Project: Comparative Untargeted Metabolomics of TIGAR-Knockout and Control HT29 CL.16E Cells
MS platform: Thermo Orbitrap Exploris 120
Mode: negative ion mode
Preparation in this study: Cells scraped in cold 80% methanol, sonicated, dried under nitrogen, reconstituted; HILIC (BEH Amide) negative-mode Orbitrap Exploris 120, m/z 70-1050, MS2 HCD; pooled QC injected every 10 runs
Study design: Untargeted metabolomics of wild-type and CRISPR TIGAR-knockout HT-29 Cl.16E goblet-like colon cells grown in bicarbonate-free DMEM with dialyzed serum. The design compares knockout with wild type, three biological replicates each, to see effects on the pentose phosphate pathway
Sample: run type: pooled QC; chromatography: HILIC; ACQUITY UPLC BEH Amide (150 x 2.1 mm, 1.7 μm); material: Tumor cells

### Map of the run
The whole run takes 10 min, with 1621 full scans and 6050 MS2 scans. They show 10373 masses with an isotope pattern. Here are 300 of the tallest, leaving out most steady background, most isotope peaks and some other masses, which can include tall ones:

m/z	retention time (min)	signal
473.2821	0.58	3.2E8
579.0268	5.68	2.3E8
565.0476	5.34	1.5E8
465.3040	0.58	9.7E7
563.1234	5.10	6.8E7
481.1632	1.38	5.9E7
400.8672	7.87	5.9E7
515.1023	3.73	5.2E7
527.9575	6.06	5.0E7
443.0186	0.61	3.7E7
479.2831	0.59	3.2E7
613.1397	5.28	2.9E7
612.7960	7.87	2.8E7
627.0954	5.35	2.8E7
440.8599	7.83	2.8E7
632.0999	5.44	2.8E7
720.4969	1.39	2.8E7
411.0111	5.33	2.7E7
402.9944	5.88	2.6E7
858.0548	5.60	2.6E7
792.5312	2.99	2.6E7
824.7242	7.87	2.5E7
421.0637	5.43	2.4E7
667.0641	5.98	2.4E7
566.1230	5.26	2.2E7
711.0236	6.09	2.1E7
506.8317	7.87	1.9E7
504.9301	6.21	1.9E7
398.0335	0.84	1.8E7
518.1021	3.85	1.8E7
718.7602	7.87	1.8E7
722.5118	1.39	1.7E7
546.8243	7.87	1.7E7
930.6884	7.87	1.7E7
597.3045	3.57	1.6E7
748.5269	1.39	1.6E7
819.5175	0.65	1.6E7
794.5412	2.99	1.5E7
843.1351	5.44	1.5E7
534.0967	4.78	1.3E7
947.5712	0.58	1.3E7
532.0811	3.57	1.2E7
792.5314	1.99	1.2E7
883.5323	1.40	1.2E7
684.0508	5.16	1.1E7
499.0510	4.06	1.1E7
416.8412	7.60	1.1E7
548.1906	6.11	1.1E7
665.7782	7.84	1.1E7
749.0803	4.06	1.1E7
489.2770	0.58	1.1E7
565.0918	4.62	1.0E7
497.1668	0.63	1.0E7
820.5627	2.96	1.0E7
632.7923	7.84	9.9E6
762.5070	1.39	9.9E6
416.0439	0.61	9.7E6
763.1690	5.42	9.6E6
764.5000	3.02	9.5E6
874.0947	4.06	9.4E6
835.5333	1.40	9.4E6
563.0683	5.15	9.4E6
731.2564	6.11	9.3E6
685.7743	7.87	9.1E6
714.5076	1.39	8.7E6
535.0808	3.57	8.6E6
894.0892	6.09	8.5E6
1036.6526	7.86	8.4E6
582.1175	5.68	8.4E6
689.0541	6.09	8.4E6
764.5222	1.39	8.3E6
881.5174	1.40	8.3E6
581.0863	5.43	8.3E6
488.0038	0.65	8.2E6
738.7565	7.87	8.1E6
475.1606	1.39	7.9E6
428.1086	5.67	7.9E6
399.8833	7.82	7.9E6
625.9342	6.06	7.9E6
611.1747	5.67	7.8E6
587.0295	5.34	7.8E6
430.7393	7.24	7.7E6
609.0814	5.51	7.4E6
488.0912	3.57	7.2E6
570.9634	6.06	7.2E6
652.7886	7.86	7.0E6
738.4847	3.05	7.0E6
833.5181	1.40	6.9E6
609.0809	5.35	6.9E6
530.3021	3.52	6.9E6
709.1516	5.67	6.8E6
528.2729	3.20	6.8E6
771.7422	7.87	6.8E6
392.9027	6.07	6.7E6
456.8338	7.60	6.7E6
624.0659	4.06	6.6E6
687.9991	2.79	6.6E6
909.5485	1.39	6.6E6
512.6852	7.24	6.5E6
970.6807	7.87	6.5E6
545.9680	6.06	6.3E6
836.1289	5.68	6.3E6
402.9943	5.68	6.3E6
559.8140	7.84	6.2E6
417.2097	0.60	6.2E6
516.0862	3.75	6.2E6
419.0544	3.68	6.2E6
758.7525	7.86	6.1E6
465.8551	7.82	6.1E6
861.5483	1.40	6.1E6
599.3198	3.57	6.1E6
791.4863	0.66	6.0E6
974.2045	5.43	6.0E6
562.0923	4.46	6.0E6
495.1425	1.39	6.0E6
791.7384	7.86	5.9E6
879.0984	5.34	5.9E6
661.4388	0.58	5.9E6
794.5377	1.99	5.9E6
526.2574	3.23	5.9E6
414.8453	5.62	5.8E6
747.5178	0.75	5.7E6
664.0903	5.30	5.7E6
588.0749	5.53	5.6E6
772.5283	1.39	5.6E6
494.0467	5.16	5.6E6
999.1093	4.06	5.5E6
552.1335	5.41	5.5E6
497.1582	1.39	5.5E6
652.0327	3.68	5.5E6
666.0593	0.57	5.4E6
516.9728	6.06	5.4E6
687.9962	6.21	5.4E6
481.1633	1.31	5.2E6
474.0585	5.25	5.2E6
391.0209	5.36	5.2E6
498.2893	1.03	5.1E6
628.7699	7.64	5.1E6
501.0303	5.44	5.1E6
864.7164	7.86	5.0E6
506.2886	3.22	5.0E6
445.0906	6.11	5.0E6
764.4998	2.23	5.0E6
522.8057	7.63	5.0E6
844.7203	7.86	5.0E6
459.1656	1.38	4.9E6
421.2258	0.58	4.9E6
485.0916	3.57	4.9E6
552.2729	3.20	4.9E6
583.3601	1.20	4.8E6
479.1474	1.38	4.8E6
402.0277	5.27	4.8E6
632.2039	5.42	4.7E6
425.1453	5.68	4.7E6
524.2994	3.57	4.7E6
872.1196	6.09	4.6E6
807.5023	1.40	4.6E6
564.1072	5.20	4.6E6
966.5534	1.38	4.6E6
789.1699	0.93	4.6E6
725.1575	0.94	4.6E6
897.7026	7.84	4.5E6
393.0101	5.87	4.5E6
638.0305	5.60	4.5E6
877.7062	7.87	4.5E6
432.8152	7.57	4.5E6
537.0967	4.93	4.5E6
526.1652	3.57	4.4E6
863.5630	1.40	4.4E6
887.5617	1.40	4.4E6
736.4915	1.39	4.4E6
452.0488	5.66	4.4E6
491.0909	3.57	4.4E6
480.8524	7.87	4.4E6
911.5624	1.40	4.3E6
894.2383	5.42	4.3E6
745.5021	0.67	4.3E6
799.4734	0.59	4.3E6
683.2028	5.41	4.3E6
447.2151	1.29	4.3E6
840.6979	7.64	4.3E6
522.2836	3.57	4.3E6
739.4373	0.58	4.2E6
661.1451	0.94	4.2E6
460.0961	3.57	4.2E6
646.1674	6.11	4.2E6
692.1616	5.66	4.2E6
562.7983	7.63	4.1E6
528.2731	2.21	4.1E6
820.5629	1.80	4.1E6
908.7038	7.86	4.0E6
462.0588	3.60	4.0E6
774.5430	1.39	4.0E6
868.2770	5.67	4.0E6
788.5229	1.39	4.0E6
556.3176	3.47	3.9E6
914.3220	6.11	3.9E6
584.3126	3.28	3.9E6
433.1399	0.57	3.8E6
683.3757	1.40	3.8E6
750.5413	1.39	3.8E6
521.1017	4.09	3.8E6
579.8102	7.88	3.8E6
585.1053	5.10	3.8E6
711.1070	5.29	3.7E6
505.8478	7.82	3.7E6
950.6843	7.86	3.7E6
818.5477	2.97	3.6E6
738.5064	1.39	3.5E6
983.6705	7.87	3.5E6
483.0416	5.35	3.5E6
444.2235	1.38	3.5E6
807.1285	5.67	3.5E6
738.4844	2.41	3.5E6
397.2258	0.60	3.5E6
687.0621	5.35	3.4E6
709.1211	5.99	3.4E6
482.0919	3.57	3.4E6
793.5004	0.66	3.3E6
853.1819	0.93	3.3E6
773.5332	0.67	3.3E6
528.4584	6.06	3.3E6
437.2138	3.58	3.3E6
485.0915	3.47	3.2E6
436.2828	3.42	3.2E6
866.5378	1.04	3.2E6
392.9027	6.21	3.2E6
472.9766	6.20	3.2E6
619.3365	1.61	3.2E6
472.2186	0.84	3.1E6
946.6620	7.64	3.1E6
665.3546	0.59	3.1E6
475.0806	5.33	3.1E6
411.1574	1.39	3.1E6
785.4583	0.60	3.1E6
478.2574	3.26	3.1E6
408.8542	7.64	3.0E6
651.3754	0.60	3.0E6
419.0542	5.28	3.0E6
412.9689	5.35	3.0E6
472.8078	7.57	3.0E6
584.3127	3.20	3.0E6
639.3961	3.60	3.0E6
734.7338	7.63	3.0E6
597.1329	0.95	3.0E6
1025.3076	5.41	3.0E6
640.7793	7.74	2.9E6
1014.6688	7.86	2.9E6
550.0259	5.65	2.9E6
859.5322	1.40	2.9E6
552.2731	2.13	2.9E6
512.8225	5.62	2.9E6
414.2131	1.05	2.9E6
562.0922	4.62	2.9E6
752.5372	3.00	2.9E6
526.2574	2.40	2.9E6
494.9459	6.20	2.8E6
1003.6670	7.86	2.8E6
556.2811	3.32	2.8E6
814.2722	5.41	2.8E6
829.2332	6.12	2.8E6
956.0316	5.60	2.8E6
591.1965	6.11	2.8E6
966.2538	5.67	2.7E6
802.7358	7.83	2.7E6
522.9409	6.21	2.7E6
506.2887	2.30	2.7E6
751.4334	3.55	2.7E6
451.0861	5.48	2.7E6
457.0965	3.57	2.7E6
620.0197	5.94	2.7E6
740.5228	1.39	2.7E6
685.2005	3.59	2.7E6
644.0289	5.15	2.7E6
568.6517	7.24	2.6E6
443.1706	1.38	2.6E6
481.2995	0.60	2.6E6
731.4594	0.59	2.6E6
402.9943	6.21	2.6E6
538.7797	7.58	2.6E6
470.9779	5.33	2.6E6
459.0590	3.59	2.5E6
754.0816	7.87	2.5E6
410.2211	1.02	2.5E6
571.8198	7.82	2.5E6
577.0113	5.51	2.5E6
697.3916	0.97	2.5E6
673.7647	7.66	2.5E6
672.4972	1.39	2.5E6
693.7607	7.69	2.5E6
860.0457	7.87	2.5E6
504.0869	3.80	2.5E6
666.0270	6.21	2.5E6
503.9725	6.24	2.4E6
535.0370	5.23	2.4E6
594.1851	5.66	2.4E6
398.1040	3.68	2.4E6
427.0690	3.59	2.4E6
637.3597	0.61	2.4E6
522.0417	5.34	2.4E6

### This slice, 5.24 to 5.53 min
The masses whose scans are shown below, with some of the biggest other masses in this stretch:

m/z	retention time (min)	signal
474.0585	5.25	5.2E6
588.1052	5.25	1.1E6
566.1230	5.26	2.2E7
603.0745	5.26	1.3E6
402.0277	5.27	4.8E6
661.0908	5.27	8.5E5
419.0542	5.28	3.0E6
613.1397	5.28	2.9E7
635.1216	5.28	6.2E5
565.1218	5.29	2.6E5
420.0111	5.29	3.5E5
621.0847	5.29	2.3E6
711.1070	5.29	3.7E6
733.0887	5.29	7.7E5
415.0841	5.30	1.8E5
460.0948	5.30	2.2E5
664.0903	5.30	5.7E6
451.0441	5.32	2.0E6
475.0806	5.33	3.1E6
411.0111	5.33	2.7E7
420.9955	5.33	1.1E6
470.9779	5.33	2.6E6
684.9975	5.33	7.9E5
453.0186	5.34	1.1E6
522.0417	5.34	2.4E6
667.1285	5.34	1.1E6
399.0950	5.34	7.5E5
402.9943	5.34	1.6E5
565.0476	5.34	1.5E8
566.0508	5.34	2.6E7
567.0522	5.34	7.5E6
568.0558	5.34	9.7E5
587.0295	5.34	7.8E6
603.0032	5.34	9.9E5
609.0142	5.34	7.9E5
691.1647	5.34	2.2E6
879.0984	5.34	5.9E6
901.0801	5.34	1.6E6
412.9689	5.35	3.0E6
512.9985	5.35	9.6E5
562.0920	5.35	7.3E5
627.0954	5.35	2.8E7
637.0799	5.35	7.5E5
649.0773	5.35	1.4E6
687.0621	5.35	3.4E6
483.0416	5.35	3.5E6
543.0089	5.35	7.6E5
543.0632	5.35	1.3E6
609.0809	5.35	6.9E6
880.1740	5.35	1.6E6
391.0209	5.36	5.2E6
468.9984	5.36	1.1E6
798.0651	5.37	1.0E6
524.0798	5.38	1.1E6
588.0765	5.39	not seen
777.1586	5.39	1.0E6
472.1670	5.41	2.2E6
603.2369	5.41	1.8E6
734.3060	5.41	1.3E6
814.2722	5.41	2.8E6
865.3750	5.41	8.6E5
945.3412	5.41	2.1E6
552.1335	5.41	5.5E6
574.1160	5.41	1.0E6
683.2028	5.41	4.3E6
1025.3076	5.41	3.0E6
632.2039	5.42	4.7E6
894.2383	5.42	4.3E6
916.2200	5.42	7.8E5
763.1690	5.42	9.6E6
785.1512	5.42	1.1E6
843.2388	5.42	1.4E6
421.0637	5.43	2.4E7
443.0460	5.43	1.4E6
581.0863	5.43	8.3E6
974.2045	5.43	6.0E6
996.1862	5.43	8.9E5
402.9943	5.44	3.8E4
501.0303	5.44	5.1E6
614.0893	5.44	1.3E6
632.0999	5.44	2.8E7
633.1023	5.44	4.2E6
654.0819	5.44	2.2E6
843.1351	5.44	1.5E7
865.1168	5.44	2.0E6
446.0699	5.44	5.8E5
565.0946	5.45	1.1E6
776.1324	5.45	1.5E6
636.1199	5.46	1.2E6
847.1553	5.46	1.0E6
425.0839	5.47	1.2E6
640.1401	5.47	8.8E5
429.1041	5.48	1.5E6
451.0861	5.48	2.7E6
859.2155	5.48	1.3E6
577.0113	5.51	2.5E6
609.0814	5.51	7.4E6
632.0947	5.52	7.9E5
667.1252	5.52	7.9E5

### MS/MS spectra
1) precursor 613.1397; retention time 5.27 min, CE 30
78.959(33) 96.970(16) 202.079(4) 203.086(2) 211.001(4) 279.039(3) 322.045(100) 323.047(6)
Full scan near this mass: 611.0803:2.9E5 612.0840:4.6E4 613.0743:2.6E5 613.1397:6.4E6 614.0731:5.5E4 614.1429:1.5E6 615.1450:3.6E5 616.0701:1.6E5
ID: Likely CMP-N-acetyl-beta-neuraminate, CC(=O)NC1C(O)CC(OP(=O)(O)OCC2OC(n3ccc(N)nc3=O)C(O)C2O)(C(=O)O)OC1C(O)C(O)CO (C20H31N4O16P, [M-H]-). Estimated probability 0.75. Class: Pyrimidine nucleotides.
Assigned peaks: 322.045: C9H13N3O8P- from *OP(=O)(O)OCC1OC(n2ccc(N)nc2=O)C(O)C1O; 96.970: H2O4P- dihydrogen phosphate; 78.959: O3P- metaphosphate
Ranked candidates for C20H31N4O16P [M-H]-: CMP-N-acetyl-beta-neuraminate, CC(=O)NC1C(O)CC(OP(=O)(O)OCC2OC(n3ccc(N)nc3=O)C(O)C2O)(C(=O)O)OC1C(O)C(O)CO: 0.75; none of these: 0.25

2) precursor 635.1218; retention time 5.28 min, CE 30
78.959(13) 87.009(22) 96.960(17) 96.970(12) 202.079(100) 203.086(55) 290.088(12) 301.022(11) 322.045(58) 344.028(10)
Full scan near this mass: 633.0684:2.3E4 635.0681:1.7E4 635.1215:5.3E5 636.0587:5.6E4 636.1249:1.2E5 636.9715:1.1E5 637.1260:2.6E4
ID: Appears at about the same time as scan 1, and together they fit one molecule, C20H31N4O16P, as [M-H]- there and [M+Na-2H]- here. Likely CMP-N-acetyl-beta-neuraminate, CC(=O)NC1C(O)CC(OP(=O)(O)OCC2OC(n3ccc(N)nc3=O)C(O)C2O)(C(=O)O)OC1C(O)C(O)CO (C20H31N4O16P, [M+Na-2H]-). Estimated probability 0.71. Class: Pyrimidine nucleotides. Another ion of the same compound would help confirm this.
Assigned peaks: 96.970: H2O4P- dihydrogen phosphate; 78.959: O3P- metaphosphate

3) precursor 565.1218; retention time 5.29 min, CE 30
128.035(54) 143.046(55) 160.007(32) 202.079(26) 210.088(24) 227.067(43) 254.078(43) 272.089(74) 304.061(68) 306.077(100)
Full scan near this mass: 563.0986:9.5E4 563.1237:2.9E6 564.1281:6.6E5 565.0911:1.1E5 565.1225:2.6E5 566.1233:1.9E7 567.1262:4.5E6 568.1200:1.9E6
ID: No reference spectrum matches. No confident formula.

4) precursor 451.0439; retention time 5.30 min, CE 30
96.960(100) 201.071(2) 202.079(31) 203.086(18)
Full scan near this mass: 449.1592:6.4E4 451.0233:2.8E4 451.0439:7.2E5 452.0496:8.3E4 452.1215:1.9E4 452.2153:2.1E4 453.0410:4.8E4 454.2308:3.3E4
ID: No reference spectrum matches. No confident formula.

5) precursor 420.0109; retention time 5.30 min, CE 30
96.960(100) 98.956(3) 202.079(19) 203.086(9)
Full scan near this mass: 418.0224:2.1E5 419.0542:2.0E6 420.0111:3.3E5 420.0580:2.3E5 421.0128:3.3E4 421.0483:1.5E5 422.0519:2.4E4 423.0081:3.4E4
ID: Likely inorganic or metal-containing ion. Estimated probability 0.65.

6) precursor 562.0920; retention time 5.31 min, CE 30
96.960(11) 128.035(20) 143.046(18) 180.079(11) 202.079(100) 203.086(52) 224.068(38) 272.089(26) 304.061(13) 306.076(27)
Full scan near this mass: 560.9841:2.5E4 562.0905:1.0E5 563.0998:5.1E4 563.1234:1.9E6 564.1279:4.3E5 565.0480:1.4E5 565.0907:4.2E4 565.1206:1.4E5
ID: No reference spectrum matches. No confident formula.

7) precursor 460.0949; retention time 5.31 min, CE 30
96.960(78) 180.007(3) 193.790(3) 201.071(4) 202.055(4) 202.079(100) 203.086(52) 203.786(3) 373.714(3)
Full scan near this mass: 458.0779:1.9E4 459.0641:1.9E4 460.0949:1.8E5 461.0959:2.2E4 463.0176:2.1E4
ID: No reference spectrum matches. Candidate ion formulas, none certain: C18H23ClN3O7S- 0.13.

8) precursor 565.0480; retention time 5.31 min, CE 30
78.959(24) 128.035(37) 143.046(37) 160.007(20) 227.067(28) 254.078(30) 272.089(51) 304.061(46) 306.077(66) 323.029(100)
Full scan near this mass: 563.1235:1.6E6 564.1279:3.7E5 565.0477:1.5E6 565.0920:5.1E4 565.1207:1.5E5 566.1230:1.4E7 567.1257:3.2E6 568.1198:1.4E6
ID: Ion C15H23N2O17P2-, likely [M-H]- of C15H24N2O17P2; structure open. Estimated probability 0.99.
Assigned peaks: 323.029: C9H12N2O9P-; 306.077: C14H15N2O4P-•; 304.061: C14H13N2O4P-•; 227.067: C9H11N2O5-; 143.046: C5H7N2O3-; 128.035: C5H6NO3-; 78.959: O3P-
Ranked candidates for C15H24N2O17P2 [M-H]-: Uridine diphosphate glucose, O=c1nc(O)ccn1C1OC(COP(=O)(O)OP(=O)(O)OC2OC(CO)C(O)C(O)C2O)C(O)C1O: 0.25; O=CC(O)C(O)C(O)C(CO)OP(=O)(OCC1OC(n2ccc(=O)[nH]c2=O)C(O)C1O)OP(=O)(O)O: 0.08; O=c1ccn(C2OC(COP(=O)(O)OP(=O)(O)OC3OC(C(O)CO)C(O)C3O)C(O)C2O)c(=O)[nH]1: 0.07; O=c1ccn(C2OC(COP(=O)(OC3OC(CO)C(O)C(O)C3O)OP(=O)(O)O)C(O)C2O)c(=O)[nH]1: 0.03; none of these: 0.57

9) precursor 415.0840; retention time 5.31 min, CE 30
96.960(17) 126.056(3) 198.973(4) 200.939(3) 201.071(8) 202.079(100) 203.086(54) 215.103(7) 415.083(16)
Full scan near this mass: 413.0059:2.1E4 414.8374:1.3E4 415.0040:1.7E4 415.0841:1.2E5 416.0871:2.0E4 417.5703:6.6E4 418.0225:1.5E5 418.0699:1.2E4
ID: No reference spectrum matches. Candidate ion formulas, none certain: C15H20N4O6PS- 0.10.

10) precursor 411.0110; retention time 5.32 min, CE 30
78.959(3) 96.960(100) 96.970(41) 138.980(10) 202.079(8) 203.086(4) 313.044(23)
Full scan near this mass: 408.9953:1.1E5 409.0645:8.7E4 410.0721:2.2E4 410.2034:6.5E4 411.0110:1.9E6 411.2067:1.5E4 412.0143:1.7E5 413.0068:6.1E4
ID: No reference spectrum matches. Candidate ion formulas, none certain: C8H16N2O13PS- 0.16.

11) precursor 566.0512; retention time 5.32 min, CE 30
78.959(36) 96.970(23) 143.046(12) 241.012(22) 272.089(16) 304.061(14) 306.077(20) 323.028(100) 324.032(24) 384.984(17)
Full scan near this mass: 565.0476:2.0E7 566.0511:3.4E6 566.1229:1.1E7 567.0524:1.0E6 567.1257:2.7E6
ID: Composition C15H23N2O17P2-; not identified further. The selected precursor is its M+1 isotope peak. Estimated probability 0.97. The spectrum may be mixed.

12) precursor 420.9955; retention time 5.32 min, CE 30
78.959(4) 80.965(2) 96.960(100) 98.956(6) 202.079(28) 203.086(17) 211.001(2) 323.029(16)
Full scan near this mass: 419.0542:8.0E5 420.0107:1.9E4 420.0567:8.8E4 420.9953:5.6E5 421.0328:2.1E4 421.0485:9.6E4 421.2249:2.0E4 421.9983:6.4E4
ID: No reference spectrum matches. Candidate ion formulas, none certain: C9H14N2O13PS- 0.13.

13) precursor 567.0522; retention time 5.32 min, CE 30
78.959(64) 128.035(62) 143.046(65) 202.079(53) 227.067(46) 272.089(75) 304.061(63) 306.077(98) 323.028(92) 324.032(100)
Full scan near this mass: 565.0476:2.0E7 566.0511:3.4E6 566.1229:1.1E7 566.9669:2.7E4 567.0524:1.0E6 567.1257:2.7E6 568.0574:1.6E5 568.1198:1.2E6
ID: Tentative composition C15H23N2O17P2-. The selected precursor is its M+2 isotope peak. Estimated probability 0.54. The spectrum may be mixed.

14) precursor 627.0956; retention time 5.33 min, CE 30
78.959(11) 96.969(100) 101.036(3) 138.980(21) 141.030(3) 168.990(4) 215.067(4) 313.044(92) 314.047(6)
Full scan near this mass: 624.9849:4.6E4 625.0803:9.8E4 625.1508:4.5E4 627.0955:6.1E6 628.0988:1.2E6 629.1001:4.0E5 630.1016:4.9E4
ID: Composition C16H29N4O18P2-; not identified further. Estimated probability 0.96.
Assigned peaks: 138.980: C2H4O5P-; 96.969: H2O4P-; 78.959: O3P-

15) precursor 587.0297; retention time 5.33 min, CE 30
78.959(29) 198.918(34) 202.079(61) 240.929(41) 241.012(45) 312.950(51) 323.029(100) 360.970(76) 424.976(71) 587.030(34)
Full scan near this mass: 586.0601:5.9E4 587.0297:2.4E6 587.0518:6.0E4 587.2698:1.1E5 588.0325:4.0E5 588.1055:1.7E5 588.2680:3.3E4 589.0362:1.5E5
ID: Elutes with scan 8, and the two masses fit one molecule, C15H24N2O17P2, as [M-H]- there and [M+Na-2H]- here. That would make the ion C15H22N2NaO17P2-.
Assigned peaks: 587.030: precursor; 240.929: C2H4NaO8P2-; 78.959: O3P-

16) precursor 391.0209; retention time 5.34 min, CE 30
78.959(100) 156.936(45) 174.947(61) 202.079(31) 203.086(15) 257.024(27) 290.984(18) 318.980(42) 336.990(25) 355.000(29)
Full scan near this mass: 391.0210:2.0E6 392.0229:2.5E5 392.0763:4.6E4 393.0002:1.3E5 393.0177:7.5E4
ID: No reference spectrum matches. No confident formula. Losses from the precursor: 2 H2O to 355.000, 3 H2O to 336.990.

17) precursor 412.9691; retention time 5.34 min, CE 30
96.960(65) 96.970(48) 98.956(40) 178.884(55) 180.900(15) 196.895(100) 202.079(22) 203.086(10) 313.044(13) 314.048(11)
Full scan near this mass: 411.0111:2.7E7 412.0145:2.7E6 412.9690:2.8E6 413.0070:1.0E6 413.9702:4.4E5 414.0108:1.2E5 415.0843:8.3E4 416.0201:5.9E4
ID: Likely inorganic or metal-containing ion. Estimated probability 0.65.

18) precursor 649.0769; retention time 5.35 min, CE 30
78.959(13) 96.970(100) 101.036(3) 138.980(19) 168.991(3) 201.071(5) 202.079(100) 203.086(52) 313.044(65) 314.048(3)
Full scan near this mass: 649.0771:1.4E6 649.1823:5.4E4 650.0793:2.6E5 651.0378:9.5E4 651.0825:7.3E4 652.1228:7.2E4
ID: Composition C16H28N4NaO18P2-; not identified further. Another ion of the same compound would help confirm this. Estimated probability 0.95.
Assigned peaks: 96.970: H2O4P-; 78.959: O3P-

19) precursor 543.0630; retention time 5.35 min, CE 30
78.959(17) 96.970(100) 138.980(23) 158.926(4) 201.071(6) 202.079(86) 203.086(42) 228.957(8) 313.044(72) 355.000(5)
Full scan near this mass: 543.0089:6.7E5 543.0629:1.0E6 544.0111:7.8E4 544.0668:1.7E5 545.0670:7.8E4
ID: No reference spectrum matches. Candidate ion formulas, none certain: C13H25N2O17P2- 0.29.

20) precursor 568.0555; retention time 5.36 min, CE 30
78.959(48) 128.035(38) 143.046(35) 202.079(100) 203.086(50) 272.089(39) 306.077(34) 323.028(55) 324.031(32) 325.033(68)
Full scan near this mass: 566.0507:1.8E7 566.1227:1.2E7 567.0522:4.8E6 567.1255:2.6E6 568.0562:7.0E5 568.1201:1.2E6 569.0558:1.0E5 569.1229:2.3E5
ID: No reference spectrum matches. No confident formula. The spectrum may be mixed.

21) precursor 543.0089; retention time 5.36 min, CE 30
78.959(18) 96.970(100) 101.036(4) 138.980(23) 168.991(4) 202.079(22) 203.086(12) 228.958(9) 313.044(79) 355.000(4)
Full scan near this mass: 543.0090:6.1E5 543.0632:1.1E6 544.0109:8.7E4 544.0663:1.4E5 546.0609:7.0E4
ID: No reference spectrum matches. Candidate ion formulas, none certain: C12H21N2O16P2S- 0.11. The spectrum may be mixed.

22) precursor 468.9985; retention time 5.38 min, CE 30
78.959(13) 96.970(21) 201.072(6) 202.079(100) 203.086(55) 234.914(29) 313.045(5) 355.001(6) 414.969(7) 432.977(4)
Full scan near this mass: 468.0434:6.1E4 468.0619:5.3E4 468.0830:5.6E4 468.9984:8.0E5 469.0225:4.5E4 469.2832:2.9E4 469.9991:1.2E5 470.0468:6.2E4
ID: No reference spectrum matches. Candidate ion formulas, none certain: C12H15N4O10P2S- 0.11.

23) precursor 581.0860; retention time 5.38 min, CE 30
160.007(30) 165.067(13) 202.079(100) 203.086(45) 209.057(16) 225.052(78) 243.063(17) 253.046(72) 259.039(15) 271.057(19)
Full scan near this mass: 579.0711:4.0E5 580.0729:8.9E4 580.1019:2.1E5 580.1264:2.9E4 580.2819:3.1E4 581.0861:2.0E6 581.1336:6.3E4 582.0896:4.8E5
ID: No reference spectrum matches. No confident formula.

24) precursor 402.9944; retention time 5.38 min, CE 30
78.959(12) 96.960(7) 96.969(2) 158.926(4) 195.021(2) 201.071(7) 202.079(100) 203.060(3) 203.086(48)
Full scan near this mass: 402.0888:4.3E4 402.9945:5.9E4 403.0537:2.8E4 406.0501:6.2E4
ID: Composition C9H13N2O12P2-; not identified further. This scan alone may not settle the call. Some main peaks are unassigned, so the spectrum may be mixed.

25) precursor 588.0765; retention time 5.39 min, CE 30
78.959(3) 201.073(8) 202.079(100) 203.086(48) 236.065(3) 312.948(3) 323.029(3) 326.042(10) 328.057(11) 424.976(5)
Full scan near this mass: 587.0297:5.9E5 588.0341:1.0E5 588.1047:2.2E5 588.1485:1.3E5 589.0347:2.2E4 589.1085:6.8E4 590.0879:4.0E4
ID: [M-H]- of C16H25N5O15P2; a weak lead is GDP-L-fucose, CC1OC(OP(=O)(O)OP(=O)(O)OCC2OC(n3cnc4c(=O)[nH]c(N)nc43)C(O)C2O)C(O)C(O)C1O or something close to it. Estimated probability 0.59. Class: Purine nucleotides.

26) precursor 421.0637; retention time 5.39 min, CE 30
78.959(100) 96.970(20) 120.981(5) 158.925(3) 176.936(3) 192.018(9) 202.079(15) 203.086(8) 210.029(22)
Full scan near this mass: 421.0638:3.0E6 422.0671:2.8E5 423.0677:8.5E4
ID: Likely inorganic or metal-containing ion. Estimated probability 0.80.

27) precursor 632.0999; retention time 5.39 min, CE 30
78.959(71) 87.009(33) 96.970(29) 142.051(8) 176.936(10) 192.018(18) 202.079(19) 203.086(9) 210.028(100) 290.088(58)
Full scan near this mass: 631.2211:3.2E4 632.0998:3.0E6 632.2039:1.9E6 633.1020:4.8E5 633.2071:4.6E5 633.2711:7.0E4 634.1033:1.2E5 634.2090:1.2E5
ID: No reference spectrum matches. No confident formula.

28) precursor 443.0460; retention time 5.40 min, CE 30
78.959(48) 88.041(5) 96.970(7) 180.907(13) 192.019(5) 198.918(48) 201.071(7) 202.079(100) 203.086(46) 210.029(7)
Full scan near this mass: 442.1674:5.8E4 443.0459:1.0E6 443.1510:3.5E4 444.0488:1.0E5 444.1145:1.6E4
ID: Probably not a sample metabolite as such: copper adduct ion, CuC12H23NO11Na-. Estimated probability 0.53.

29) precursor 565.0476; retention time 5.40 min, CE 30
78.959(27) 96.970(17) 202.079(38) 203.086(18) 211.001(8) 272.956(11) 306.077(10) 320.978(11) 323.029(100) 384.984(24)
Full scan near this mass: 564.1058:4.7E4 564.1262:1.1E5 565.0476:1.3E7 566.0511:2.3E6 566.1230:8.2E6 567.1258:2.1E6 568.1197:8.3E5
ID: C15H24N2O17P2, [M-H]-: Uridine diphosphate glucose or an isomer (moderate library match). O=c1ccn(C2OC(COP(=O)(O)OP(=O)(O)OC3OC(CO)C(O)C(O)C3O)C(O)C2O)c(=O)[nH]1. Class: Pyrimidine nucleotides.
Assigned peaks: 384.984: C9H11N2O11P2- (C6H12O6 lost); 323.029: C9H12N2O9P-; 320.978: C6H11O11P2-; 211.001: C5H8O7P-; 96.970: H2O4P-; 78.959: O3P-

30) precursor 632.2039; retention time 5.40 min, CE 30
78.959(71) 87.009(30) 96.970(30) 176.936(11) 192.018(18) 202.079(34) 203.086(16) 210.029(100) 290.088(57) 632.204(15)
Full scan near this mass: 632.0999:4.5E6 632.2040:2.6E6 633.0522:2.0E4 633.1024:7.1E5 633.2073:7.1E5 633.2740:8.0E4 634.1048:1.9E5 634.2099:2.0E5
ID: Tentative composition C23H38NO19-. Some main peaks are unassigned, so the spectrum may be mixed. The spectrum may be mixed.

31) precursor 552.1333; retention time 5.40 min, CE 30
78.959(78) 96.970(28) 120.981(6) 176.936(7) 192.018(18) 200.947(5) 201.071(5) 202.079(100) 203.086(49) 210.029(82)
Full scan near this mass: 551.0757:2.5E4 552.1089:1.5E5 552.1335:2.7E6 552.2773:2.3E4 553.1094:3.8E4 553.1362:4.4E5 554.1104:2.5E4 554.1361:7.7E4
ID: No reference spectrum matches. No confident formula.

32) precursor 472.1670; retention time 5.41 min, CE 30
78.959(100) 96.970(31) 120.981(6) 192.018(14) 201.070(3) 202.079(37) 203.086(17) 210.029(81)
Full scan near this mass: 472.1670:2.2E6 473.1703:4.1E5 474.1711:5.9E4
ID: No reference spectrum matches. Candidate ion formulas, none certain: C20H31N3O6PS- 0.82. The first would be C20H32N3O6PS as [M-H]-. If C20H31N3O6PS-: fragment formulas: 210.029 C4H9N3O5P-, 192.018 C4H7N3O4P-, 96.970 H2O4P-, 78.959 O3P-.

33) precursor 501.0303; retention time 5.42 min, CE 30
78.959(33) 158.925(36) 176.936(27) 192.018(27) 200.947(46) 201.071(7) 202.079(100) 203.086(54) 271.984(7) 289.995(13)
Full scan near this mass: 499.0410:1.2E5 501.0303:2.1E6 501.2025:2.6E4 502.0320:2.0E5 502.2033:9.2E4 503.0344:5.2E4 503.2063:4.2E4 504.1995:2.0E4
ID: Probably not a sample metabolite as such: copper adduct ion, CuC11H23N4O12Cl-. Estimated probability 0.56.

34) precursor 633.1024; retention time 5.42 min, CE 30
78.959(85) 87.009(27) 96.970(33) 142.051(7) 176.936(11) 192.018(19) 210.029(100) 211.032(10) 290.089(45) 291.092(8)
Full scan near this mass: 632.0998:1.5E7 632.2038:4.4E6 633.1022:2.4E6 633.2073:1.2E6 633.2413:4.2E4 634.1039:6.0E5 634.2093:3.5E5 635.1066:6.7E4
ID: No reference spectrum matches. No confident formula.

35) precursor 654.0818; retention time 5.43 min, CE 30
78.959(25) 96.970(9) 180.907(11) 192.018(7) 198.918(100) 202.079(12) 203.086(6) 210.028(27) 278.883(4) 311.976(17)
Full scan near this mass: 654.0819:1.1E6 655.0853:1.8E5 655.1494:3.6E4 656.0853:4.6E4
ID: Likely inorganic or metal-containing ion. Estimated probability 0.80.

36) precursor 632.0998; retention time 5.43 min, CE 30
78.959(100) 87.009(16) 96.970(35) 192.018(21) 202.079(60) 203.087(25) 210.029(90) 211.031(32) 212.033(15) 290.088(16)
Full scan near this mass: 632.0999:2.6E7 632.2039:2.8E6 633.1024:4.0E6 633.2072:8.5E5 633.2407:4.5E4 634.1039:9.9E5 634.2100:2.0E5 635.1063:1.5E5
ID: Likely inorganic or metal-containing ion. Estimated probability 0.80.

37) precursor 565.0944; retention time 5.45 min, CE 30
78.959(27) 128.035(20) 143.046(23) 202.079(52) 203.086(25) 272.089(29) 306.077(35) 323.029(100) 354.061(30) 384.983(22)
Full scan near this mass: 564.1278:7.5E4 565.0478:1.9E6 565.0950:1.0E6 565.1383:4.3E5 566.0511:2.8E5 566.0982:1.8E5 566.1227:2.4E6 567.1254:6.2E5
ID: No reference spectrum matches. Candidate ion formulas, none certain: C15H27N4O15P2- 0.98. The first would be C15H28N4O15P2 as [M-H]-. If C15H27N4O15P2-: assigned ions: 384.983 C9H11N2O11P2-, 323.029 C9H12N2O9P-, 306.077 C10H18N3O4P2-, 272.089 C10H14N3O6-, 143.046 C5H7N2O3-, 128.035 C5H6NO3-, 78.959 O3P-. The spectrum may be mixed.

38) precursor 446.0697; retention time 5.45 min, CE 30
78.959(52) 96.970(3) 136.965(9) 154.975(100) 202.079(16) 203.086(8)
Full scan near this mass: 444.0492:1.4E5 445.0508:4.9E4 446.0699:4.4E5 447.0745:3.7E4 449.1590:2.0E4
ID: Likely inorganic or metal-containing ion. Estimated probability 0.65.

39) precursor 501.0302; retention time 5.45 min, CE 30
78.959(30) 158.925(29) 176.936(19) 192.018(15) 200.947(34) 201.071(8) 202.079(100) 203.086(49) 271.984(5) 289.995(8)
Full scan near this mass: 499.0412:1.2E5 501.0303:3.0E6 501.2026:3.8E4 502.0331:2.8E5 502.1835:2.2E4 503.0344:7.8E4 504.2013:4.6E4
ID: Probably not a sample metabolite as such: copper adduct ion, CuC11H23N4O12Cl-. Estimated probability 0.56.

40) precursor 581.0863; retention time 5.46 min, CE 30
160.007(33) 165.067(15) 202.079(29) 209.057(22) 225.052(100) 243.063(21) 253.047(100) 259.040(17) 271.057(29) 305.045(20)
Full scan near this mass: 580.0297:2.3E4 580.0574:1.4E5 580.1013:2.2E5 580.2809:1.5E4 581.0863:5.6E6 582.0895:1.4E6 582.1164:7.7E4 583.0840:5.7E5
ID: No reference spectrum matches. Candidate ion formulas, none certain: C27H21N2O11S- 0.23.

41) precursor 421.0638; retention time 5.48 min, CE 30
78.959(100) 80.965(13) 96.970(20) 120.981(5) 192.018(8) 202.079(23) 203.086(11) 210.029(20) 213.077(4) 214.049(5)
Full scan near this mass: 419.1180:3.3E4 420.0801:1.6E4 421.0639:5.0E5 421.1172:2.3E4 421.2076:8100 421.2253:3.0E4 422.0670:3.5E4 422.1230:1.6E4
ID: Likely Phosphocreatine, CN(CC(=O)O)C(=N)NP(=O)(O)O (C4H10N3O5P, [2M-H]-). Estimated probability 0.74. Class: Carboxylic acids and derivatives. Another ion of the same compound would help confirm this.
Assigned peaks: 213.077: C4H14N4O4P-; 210.029: C4H9N3O5P-; 192.018: C4H7N3O4P-; 96.970: H2O4P- dihydrogen phosphate; 78.959: O3P- metaphosphate

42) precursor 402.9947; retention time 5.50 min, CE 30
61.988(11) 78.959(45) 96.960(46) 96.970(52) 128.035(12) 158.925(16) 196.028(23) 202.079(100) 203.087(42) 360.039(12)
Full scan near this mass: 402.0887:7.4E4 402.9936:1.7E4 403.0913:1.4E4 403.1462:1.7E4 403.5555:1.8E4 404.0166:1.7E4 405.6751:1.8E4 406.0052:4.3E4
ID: Composition C9H13N2O12P2-; not identified further. The spectrum may be mixed.

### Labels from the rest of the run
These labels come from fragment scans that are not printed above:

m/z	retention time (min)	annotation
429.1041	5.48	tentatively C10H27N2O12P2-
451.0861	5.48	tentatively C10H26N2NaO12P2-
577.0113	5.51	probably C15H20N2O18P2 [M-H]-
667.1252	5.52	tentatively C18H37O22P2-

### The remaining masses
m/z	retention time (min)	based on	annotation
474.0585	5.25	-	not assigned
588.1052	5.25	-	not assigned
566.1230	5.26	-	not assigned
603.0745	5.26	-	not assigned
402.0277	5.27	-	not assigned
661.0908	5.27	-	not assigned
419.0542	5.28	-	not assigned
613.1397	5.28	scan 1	likely CMP-N-acetyl-beta-neuraminate, C20H31N4O16P [M-H]-
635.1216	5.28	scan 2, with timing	probably [M+Na-2H]- of the molecule that gives 613.1397 (likely CMP-N-acetyl-beta-neuraminate)
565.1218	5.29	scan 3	not assigned
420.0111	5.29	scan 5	probably an inorganic or metal-containing ion
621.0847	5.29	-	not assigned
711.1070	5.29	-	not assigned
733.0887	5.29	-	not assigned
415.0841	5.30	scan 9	not assigned
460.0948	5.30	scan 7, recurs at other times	not assigned (perhaps background, or a peak's tail)
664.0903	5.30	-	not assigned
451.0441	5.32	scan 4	not assigned
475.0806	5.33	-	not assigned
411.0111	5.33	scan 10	not assigned
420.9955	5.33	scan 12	not assigned
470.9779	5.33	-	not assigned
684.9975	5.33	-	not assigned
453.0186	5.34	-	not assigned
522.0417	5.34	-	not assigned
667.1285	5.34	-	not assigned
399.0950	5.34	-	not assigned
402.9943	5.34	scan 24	probably C9H13N2O12P2- (the spectrum may be mixed)
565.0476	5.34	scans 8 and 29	tentatively Uridine diphosphate glucose or an isomer, C15H24N2O17P2 [M-H]-
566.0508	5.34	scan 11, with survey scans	probably an isotope peak of 565.0476
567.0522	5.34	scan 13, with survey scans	probably an isotope peak of 565.0476
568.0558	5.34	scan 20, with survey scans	probably an isotope peak of 565.0476
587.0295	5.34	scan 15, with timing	probably [M+Na-2H]- of the molecule that gives 565.0476 (tentatively Uridine diphosphate glucose or an isomer)
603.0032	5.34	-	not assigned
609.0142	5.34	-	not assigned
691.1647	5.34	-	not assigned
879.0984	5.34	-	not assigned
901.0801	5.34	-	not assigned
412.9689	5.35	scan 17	probably an inorganic or metal-containing ion
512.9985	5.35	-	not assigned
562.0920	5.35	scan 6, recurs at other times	not assigned (perhaps background, or a peak's tail)
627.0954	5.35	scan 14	C16H29N4O18P2-
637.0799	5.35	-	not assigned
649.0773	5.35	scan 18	probably C16H28N4NaO18P2-
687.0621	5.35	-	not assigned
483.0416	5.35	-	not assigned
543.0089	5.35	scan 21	not assigned
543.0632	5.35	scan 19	not assigned
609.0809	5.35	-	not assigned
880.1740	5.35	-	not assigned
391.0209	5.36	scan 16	not assigned
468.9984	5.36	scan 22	not assigned
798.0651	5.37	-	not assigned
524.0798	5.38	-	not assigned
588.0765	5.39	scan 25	tentatively GDP-L-fucose or an isomer, C16H25N5O15P2 [M-H]- (not in the survey scan, so doubtful)
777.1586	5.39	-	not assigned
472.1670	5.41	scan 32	not assigned
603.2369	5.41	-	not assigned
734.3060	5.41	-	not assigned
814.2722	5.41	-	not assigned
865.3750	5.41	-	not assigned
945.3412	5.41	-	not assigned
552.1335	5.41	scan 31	not assigned
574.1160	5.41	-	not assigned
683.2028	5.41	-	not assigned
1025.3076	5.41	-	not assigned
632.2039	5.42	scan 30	tentatively C23H38NO19- (the spectrum may be mixed)
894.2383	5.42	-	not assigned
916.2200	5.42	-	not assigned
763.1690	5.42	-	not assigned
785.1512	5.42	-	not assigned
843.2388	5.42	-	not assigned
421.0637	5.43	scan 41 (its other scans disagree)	likely Phosphocreatine, C4H10N3O5P [2M-H]-
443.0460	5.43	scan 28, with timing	probably [2M+Na-2H]- of the molecule that gives 421.0637 (likely Phosphocreatine)
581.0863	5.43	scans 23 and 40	not assigned
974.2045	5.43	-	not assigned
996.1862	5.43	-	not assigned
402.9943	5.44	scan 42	probably C9H13N2O12P2- (the spectrum may be mixed)
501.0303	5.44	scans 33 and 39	probably a copper adduct ion
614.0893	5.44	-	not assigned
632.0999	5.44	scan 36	probably an inorganic or metal-containing ion
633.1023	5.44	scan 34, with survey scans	probably an isotope peak of 632.0999
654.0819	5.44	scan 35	probably an inorganic or metal-containing ion
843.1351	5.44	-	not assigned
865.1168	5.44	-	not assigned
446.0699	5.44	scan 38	probably an inorganic or metal-containing ion
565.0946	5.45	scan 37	not assigned
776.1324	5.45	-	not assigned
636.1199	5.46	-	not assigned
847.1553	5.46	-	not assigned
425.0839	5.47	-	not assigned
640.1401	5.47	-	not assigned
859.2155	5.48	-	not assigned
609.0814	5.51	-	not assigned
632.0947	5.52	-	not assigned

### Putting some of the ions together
- At 5.28 min, 2 masses probably come from one molecule, likely CMP-N-acetyl-beta-neuraminate (C20H31N4O16P): 613.1397 [M-H]- and 635.1216 [M+Na-2H]-.
- At 5.34 min, 2 masses probably come from one molecule, tentatively Uridine diphosphate glucose or an isomer (C15H24N2O17P2): 565.0476 [M-H]- and 587.0295 [M+Na-2H]-.
- At 5.43 min, 2 masses probably come from one molecule, likely Phosphocreatine (C4H10N3O5P): 421.0637 [2M-H]- and 443.0460 [2M+Na-2H]-.